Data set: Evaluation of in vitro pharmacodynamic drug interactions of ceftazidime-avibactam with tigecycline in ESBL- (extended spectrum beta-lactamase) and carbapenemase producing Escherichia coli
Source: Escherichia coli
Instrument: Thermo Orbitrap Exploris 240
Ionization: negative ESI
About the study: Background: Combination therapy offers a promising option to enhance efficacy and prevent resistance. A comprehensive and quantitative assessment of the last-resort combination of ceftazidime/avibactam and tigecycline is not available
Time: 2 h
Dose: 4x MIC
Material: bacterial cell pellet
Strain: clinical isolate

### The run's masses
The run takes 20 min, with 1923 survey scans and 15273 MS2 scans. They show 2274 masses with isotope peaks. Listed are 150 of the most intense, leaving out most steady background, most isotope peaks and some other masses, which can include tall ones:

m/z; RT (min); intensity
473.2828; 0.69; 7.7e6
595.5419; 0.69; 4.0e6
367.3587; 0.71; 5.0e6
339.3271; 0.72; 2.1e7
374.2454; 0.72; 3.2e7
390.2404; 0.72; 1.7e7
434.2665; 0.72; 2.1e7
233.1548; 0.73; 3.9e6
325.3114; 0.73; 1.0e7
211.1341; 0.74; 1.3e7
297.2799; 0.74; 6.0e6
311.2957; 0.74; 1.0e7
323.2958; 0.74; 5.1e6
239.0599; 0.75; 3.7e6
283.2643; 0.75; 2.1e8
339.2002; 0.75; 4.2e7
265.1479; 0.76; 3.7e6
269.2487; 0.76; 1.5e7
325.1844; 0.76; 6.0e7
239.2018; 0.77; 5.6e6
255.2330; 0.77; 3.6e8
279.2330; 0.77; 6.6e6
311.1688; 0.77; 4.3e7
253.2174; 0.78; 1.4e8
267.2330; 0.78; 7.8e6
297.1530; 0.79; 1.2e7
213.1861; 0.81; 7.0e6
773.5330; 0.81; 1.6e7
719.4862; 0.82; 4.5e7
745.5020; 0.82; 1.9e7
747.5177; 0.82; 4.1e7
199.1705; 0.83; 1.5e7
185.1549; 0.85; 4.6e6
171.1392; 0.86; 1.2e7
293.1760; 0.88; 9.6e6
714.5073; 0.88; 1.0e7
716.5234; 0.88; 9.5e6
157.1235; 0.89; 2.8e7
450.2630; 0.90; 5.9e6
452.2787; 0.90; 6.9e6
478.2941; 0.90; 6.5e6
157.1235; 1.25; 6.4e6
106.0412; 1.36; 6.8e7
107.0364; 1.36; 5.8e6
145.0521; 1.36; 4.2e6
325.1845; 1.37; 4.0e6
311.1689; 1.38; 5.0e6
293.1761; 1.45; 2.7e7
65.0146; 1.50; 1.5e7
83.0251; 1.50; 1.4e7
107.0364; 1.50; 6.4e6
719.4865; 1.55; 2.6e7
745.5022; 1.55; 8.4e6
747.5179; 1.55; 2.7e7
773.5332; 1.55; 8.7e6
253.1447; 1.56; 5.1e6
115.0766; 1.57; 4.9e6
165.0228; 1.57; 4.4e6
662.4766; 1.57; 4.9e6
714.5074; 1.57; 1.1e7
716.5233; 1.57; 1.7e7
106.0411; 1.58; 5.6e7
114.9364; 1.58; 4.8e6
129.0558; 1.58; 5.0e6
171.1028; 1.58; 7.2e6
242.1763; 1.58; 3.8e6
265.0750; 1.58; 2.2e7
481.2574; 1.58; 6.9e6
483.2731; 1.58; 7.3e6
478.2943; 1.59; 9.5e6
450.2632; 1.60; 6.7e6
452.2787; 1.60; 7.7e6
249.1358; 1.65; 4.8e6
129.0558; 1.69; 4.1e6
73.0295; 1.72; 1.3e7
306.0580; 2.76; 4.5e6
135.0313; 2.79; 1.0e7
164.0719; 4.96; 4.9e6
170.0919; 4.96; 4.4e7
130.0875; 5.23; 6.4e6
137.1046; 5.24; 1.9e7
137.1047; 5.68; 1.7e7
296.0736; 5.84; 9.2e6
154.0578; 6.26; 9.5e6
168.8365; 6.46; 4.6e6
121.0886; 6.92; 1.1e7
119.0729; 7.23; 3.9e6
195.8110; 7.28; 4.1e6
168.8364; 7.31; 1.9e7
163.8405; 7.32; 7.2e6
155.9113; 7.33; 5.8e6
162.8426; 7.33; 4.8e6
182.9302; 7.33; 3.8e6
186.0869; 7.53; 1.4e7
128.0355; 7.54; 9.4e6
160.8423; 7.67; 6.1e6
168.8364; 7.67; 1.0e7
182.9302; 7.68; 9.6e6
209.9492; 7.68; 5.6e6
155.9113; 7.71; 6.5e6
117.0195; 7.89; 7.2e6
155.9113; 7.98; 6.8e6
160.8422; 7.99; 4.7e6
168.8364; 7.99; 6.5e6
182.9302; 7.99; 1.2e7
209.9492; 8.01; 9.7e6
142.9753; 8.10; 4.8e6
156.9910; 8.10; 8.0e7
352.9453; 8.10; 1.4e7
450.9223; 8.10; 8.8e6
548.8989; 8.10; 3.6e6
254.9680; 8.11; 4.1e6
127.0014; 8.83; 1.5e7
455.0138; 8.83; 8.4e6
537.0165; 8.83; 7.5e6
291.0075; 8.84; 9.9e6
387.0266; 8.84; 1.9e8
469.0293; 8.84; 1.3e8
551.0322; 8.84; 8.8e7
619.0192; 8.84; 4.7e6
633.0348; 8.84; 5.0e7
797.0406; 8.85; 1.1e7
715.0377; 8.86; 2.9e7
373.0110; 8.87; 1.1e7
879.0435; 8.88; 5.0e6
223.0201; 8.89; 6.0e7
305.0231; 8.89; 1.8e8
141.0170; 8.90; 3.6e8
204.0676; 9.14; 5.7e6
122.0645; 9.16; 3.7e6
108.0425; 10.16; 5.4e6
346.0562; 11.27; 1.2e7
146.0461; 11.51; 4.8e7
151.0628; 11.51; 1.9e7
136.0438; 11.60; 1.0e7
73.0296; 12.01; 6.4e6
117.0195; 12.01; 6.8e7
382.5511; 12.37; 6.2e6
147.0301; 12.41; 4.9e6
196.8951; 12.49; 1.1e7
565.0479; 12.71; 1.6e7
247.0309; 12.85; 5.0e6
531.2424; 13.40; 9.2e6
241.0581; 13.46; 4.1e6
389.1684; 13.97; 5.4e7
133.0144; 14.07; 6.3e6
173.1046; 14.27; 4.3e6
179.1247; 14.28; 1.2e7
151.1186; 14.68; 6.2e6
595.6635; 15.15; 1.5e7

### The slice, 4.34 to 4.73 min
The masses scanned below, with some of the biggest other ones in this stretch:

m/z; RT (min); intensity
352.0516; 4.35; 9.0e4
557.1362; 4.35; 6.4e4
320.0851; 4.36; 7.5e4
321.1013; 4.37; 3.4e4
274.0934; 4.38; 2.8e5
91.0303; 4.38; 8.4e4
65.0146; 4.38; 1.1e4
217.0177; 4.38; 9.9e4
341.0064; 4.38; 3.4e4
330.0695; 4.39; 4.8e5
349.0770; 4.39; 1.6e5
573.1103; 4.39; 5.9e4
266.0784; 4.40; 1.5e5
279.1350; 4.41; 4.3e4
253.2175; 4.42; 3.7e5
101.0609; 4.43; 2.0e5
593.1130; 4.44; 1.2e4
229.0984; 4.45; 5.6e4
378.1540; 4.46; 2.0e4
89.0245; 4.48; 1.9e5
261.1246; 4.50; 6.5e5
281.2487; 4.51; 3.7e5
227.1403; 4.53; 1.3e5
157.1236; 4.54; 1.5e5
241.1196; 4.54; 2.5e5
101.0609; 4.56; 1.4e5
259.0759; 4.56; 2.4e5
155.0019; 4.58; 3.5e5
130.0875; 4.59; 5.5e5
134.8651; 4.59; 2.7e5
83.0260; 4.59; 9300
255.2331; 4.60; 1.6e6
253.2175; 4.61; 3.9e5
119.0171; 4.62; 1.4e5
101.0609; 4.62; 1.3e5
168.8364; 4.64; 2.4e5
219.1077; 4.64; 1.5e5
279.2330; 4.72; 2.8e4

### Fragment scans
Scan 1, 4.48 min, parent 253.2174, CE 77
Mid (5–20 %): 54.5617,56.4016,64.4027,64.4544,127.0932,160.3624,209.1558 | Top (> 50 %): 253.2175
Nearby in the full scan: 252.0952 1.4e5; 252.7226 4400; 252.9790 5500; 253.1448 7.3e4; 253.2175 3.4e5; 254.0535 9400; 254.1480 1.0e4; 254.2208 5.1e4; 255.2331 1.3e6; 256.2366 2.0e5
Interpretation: Ion formula C16H29O2-; adduct and structure open. A better scan would help confirm this.

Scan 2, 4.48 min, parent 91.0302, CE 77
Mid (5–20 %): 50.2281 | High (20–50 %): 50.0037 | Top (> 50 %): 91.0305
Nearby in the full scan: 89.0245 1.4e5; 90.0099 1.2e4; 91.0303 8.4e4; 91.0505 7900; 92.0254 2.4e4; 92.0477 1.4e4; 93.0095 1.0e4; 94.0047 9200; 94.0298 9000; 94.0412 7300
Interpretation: Ion C5H3N2-, likely [M-H]- of C5H4N2; structure open. A better scan would help confirm this.
Chance of each structure for C5H4N2 [M-H]-: Pyrrole-2-carbonitrile, N#Cc1ccc[nH]1 33% | 1H-pyrrole-3-carbonitrile, N#Cc1cc[nH]c1 6% | other 61%
Peak formulas, by exact mass: 50.0037: C3N- | 91.0305: C5H3N2- precursor

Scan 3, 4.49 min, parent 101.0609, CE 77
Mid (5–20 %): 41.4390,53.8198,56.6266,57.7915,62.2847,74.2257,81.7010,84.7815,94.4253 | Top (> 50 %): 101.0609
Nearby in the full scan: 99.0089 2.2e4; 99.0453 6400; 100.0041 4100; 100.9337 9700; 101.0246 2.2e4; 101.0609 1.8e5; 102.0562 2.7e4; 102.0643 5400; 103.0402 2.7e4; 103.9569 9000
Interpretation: Ion formula C5H9O2-; adduct and structure open. A better scan would help confirm this.

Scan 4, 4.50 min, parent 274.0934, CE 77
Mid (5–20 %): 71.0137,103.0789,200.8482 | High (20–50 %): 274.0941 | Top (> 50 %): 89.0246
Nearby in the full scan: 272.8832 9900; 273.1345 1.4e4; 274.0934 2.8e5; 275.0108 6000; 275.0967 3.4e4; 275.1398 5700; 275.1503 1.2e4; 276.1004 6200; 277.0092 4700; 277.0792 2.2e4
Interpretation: Ion C11H16NO7-, likely [M-H]- of C11H17NO7; structure open.
Chance of each structure for C11H17NO7 [M-H]-: CC(O)=NC1C2OCC(O2)C(O)C1OC(C)C(=O)O 37% | CC(=O)NC1C2COC(O2)C(O)C1OC(C)C(=O)O 11% | CC1(C)OC2OC(C3NC(=O)C(O)C3O)C(O)C2O1 7% | other 45%
Peak formulas, by exact mass: 71.0137: C3H3O2- | 89.0246: C3H5O3- | 274.0941: C11H16NO7- precursor

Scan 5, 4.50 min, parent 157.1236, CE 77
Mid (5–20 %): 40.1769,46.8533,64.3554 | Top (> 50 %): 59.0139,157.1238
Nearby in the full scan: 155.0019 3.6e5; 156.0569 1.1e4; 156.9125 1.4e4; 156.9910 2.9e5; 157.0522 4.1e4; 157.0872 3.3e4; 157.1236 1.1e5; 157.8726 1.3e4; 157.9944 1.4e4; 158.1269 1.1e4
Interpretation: Ion C9H17O2-, likely [M-H]- of C9H18O2; structure open. A better scan would help confirm this. The spectrum may be mixed.
Chance of each structure for C9H18O2 [M-H]-: Heptyl acetate, CCCCCCCOC(C)=O 26% | other 74%
Peak formulas, by exact mass: 59.0139: C2H3O2- | 157.1238: C9H17O2- precursor

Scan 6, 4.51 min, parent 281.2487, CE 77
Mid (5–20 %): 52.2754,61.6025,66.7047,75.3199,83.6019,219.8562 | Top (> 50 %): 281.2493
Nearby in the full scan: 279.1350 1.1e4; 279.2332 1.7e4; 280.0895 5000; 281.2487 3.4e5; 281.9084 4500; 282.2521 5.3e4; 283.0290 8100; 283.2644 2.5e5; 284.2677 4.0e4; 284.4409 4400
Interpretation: Ion formula C18H33O2-; adduct and structure open. A better scan would help confirm this.

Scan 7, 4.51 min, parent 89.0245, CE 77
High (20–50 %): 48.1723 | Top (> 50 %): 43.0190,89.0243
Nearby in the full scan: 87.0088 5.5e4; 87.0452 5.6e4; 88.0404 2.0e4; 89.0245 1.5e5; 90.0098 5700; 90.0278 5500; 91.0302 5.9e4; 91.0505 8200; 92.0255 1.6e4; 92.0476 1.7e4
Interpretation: Ion formula C3H5O3-; adduct and structure open. A better scan would help confirm this.
Peak formulas, by exact mass: 43.0190: C2H3O- | 89.0243: C3H5O3- precursor

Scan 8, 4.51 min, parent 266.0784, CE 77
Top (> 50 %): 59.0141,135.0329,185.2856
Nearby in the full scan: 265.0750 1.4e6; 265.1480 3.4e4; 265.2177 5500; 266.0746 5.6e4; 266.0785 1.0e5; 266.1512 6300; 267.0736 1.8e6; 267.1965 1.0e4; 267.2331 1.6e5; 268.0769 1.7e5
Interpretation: Best ion formula, uncertain: C11H12N3O5-. A better scan would help confirm this.
Peak formulas, by exact mass: 59.0141: C2H3O2- | 135.0329: C7H5NO2-•

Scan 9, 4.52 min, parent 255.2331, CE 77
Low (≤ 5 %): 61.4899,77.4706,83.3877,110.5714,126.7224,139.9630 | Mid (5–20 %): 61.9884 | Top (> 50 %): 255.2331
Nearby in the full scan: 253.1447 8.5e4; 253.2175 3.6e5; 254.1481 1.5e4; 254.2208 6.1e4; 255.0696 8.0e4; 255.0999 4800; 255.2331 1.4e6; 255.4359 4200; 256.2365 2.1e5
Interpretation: Ion formula C16H31O2-; adduct and structure open. A better scan would help confirm this.

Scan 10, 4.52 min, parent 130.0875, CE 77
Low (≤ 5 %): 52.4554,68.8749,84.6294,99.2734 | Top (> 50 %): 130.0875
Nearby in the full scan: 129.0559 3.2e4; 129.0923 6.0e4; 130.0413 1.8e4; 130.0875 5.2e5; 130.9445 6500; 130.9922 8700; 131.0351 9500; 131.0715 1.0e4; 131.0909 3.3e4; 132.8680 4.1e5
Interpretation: Ion formula C6H12NO2-; adduct and structure open. A better scan would help confirm this.

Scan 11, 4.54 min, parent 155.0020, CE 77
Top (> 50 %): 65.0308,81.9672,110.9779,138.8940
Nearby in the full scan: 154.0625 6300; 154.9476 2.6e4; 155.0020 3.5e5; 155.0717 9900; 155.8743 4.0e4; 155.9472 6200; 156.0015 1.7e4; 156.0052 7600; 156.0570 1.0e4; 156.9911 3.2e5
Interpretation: Best ion formula, uncertain: C3H7O5S-. A better scan would help confirm this. Much of the strong signal is not assigned to this ion.

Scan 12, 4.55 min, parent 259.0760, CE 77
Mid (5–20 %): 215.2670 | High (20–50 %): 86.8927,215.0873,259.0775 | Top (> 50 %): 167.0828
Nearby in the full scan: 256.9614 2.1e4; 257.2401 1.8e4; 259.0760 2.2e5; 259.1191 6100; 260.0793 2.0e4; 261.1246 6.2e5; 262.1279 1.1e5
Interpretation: [M-H]- of C10H16N2O4S; a weak lead is PyroGlu-Met, CSCCC(NC(=O)C1CCC(=O)N1)C(=O)O or something close to it.
Peak formulas, by exact mass: 167.0828: C8H11N2O2- | 259.0775: C10H15N2O4S- precursor

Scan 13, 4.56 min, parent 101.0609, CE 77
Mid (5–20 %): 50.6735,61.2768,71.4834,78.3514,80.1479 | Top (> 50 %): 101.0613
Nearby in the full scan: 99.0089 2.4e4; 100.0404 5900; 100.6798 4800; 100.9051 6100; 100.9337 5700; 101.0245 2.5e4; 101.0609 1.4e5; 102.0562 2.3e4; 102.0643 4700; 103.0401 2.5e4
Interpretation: Ion formula C5H9O2-; adduct and structure open. A better scan would help confirm this.

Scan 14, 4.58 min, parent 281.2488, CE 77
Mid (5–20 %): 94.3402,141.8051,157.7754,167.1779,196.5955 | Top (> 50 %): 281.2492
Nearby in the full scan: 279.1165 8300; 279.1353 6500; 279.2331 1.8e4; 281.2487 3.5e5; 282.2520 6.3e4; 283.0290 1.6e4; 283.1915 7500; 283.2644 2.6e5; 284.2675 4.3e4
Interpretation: Best ion formula, uncertain: C18H33O2-. A better scan would help confirm this.

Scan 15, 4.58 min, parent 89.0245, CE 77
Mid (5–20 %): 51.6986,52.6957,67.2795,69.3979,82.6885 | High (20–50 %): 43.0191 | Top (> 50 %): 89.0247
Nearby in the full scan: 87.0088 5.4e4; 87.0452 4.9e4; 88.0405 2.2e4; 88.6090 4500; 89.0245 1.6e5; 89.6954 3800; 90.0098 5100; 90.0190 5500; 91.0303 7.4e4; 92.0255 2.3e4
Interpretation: Ion formula C3H5O3-; adduct and structure open. A better scan would help confirm this.

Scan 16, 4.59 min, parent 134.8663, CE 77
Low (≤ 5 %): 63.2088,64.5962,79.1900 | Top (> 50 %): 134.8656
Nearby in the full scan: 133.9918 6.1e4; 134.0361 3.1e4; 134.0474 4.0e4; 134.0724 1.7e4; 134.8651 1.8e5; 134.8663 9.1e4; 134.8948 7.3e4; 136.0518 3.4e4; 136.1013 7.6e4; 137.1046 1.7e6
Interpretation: Likely inorganic or metal-containing ion. A better scan would help confirm this. The spectrum may be mixed.

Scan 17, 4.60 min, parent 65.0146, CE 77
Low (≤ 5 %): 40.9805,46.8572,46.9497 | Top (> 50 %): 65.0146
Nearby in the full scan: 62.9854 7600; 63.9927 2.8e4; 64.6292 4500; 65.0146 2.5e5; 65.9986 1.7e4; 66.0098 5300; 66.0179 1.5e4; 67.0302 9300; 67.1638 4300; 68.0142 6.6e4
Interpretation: Ion formula C3HN2-; adduct and structure open. This ion alone may not settle the call.

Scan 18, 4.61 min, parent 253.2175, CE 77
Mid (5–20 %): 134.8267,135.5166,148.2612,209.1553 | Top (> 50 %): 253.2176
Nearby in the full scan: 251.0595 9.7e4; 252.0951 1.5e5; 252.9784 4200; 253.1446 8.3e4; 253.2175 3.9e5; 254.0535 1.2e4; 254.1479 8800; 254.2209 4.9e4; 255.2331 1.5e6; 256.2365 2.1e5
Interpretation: Ion formula C16H29O2-; adduct and structure open. A better scan would help confirm this.

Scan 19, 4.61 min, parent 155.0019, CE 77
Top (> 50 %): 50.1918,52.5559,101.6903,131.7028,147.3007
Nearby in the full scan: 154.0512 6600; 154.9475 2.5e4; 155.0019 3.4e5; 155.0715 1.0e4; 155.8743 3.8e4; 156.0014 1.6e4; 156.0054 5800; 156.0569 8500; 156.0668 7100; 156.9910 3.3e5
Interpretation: Best ion formula, uncertain: C3H7O5S-. A better scan would help confirm this. Much of the strong signal is not assigned to this ion.

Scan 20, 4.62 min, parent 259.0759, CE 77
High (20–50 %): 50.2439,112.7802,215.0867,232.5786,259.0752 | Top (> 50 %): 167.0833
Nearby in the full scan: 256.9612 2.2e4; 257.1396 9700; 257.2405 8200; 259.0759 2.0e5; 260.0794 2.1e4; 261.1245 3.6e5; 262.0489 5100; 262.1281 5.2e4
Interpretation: Ion C10H15N2O4S-, likely [M-H]- of C10H16N2O4S; structure open.
Chance of each structure for C10H16N2O4S [M-H]-: PyroGlu-Met, CSCCC(NC(=O)C1CCC(=O)N1)C(=O)O 8% | O=C(O)CSCC(=O)NC1CCCCNC1=O 4% | other 88%
Peak formulas, by exact mass: 167.0833: C8H11N2O2- | 215.0867: C9H15N2O2S- | 259.0752: C10H15N2O4S- precursor

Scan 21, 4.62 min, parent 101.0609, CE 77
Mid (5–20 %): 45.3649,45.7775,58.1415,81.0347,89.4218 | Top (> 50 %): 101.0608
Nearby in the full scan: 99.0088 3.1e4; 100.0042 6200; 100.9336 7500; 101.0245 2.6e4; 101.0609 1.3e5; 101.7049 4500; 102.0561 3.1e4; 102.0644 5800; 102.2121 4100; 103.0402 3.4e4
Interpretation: Ion formula C5H9O2-; adduct and structure open. A better scan would help confirm this.

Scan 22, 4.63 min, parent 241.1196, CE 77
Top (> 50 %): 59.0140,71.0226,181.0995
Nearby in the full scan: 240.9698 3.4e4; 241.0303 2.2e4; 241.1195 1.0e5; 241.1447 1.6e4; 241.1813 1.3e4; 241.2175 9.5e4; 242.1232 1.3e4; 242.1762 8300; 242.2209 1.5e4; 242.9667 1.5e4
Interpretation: Ion formula C11H17N2O4-; adduct and structure open. The spectrum may be mixed.

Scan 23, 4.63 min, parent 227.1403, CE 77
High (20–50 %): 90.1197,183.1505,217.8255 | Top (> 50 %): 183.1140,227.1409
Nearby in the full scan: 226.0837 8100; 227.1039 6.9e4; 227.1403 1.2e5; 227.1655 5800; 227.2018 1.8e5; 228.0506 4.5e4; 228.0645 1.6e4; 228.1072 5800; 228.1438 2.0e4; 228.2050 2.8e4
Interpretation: Best ion formula, uncertain: C11H19N2O3-. The spectrum may be mixed.
Chance of each structure for C11H20N2O3 [M-H]-: Pro-ile, CCC(C)C(NC(=O)C1CCCN1)C(=O)O 14% | other 86%
Peak formulas, by exact mass: 183.1140: C9H15N2O2- | 183.1505: C10H19N2O- | 227.1409: C11H19N2O3- precursor

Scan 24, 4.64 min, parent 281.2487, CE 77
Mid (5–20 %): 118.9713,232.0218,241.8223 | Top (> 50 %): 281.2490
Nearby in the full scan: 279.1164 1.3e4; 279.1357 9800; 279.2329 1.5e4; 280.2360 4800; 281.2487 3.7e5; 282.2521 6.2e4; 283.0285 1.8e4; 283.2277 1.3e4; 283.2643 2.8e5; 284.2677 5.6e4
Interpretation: Ion formula C18H33O2-; adduct and structure open.

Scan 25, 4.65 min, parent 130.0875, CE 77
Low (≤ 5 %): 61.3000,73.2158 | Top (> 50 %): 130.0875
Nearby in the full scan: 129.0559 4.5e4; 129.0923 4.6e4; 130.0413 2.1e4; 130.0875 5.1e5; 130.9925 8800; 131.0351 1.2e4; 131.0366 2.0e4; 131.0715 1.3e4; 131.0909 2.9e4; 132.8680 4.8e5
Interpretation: Ion formula C6H12NO2-; adduct and structure open. A better scan would help confirm this.

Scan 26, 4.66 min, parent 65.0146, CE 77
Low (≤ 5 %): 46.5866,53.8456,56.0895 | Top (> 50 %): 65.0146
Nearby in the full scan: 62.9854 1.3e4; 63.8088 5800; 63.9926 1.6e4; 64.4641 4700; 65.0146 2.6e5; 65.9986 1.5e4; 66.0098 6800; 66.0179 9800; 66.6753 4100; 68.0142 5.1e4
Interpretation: Ion formula C3HN2-; adduct and structure open. A better scan would help confirm this.

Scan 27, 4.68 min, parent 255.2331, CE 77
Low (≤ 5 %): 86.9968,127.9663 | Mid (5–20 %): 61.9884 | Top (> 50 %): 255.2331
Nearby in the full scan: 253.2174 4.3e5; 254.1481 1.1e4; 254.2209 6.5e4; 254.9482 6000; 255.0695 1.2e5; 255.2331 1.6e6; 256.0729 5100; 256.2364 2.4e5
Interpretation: Ion formula C16H31O2-; adduct and structure open.

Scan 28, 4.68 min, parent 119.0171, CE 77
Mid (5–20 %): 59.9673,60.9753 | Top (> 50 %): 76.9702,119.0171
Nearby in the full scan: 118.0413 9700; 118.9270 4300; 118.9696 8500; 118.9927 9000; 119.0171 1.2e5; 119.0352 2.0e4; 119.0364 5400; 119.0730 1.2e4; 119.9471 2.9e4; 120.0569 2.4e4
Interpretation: Best ion formula, uncertain: C4H7O2S-. Class: Sulfonyls.
Peak formulas, by exact mass: 60.9753: CHOS- | 76.9702: CHO2S- | 119.0171: C4H7O2S- precursor

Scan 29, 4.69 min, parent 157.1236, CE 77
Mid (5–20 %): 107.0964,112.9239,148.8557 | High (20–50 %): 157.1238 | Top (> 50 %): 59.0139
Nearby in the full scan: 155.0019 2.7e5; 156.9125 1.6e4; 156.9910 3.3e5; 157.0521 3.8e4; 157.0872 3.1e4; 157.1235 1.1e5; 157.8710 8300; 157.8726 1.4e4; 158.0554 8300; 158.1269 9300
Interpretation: Ion C9H17O2-, likely [M-H]- of C9H18O2; structure open. The spectrum may be mixed.
Chance of each structure for C9H18O2 [M-H]-: Heptyl acetate, CCCCCCCOC(C)=O 28% | other 72%
Peak formulas, by exact mass: 59.0139: C2H3O2- | 157.1238: C9H17O2- precursor

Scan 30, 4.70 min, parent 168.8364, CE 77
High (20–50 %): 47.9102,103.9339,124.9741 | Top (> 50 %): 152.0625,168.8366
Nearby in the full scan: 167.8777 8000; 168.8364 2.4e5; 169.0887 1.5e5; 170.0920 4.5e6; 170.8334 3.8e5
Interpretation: Likely inorganic or metal-containing ion.

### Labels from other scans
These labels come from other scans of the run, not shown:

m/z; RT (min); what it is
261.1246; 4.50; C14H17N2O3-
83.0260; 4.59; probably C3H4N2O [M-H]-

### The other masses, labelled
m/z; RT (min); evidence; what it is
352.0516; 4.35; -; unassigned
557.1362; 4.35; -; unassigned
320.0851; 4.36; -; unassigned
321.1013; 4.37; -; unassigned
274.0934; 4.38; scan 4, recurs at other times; probably C11H17NO7 [M-H]- (perhaps background, or a peak's tail)
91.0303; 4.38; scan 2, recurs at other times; probably C5H4N2 [M-H]- (perhaps background, or a peak's tail)
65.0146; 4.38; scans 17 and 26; probably C3HN2-
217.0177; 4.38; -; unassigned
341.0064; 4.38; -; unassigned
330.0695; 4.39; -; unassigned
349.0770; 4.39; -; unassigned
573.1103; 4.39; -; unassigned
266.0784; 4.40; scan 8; tentatively C11H12N3O5-
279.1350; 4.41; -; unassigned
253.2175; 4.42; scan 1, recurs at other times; probably C16H29O2- (perhaps background, or a peak's tail)
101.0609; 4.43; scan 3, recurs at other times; probably C5H9O2- (perhaps background, or a peak's tail)
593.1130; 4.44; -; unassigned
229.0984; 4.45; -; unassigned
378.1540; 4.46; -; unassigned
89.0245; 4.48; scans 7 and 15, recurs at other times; probably C3H5O3- (perhaps background, or a peak's tail)
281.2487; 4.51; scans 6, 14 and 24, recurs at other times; probably C18H33O2- (perhaps background, or a peak's tail)
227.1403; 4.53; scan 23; tentatively C11H19N2O3- (the spectrum may be mixed)
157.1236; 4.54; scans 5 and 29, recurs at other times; probably C9H18O2 [M-H]- (the spectrum may be mixed) (perhaps background, or a peak's tail)
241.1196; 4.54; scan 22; probably C11H17N2O4- (the spectrum may be mixed)
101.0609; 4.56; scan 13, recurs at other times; probably C5H9O2- (perhaps background, or a peak's tail)
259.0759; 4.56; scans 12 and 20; tentatively PyroGlu-Met or an isomer, C10H16N2O4S [M-H]-
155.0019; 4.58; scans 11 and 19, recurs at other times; tentatively C3H7O5S- (the spectrum may be mixed) (perhaps background, or a peak's tail)
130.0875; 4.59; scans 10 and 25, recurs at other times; probably C6H12NO2- (perhaps background, or a peak's tail)
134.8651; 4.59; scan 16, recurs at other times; probably an inorganic or metal-containing ion (perhaps background, or a peak's tail)
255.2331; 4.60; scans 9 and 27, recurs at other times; probably C16H31O2- (perhaps background, or a peak's tail)
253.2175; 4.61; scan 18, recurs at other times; probably C16H29O2- (perhaps background, or a peak's tail)
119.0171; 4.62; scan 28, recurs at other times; tentatively C4H7O2S- (perhaps background, or a peak's tail)
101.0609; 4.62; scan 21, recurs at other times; probably C5H9O2- (perhaps background, or a peak's tail)
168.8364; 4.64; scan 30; probably an inorganic or metal-containing ion
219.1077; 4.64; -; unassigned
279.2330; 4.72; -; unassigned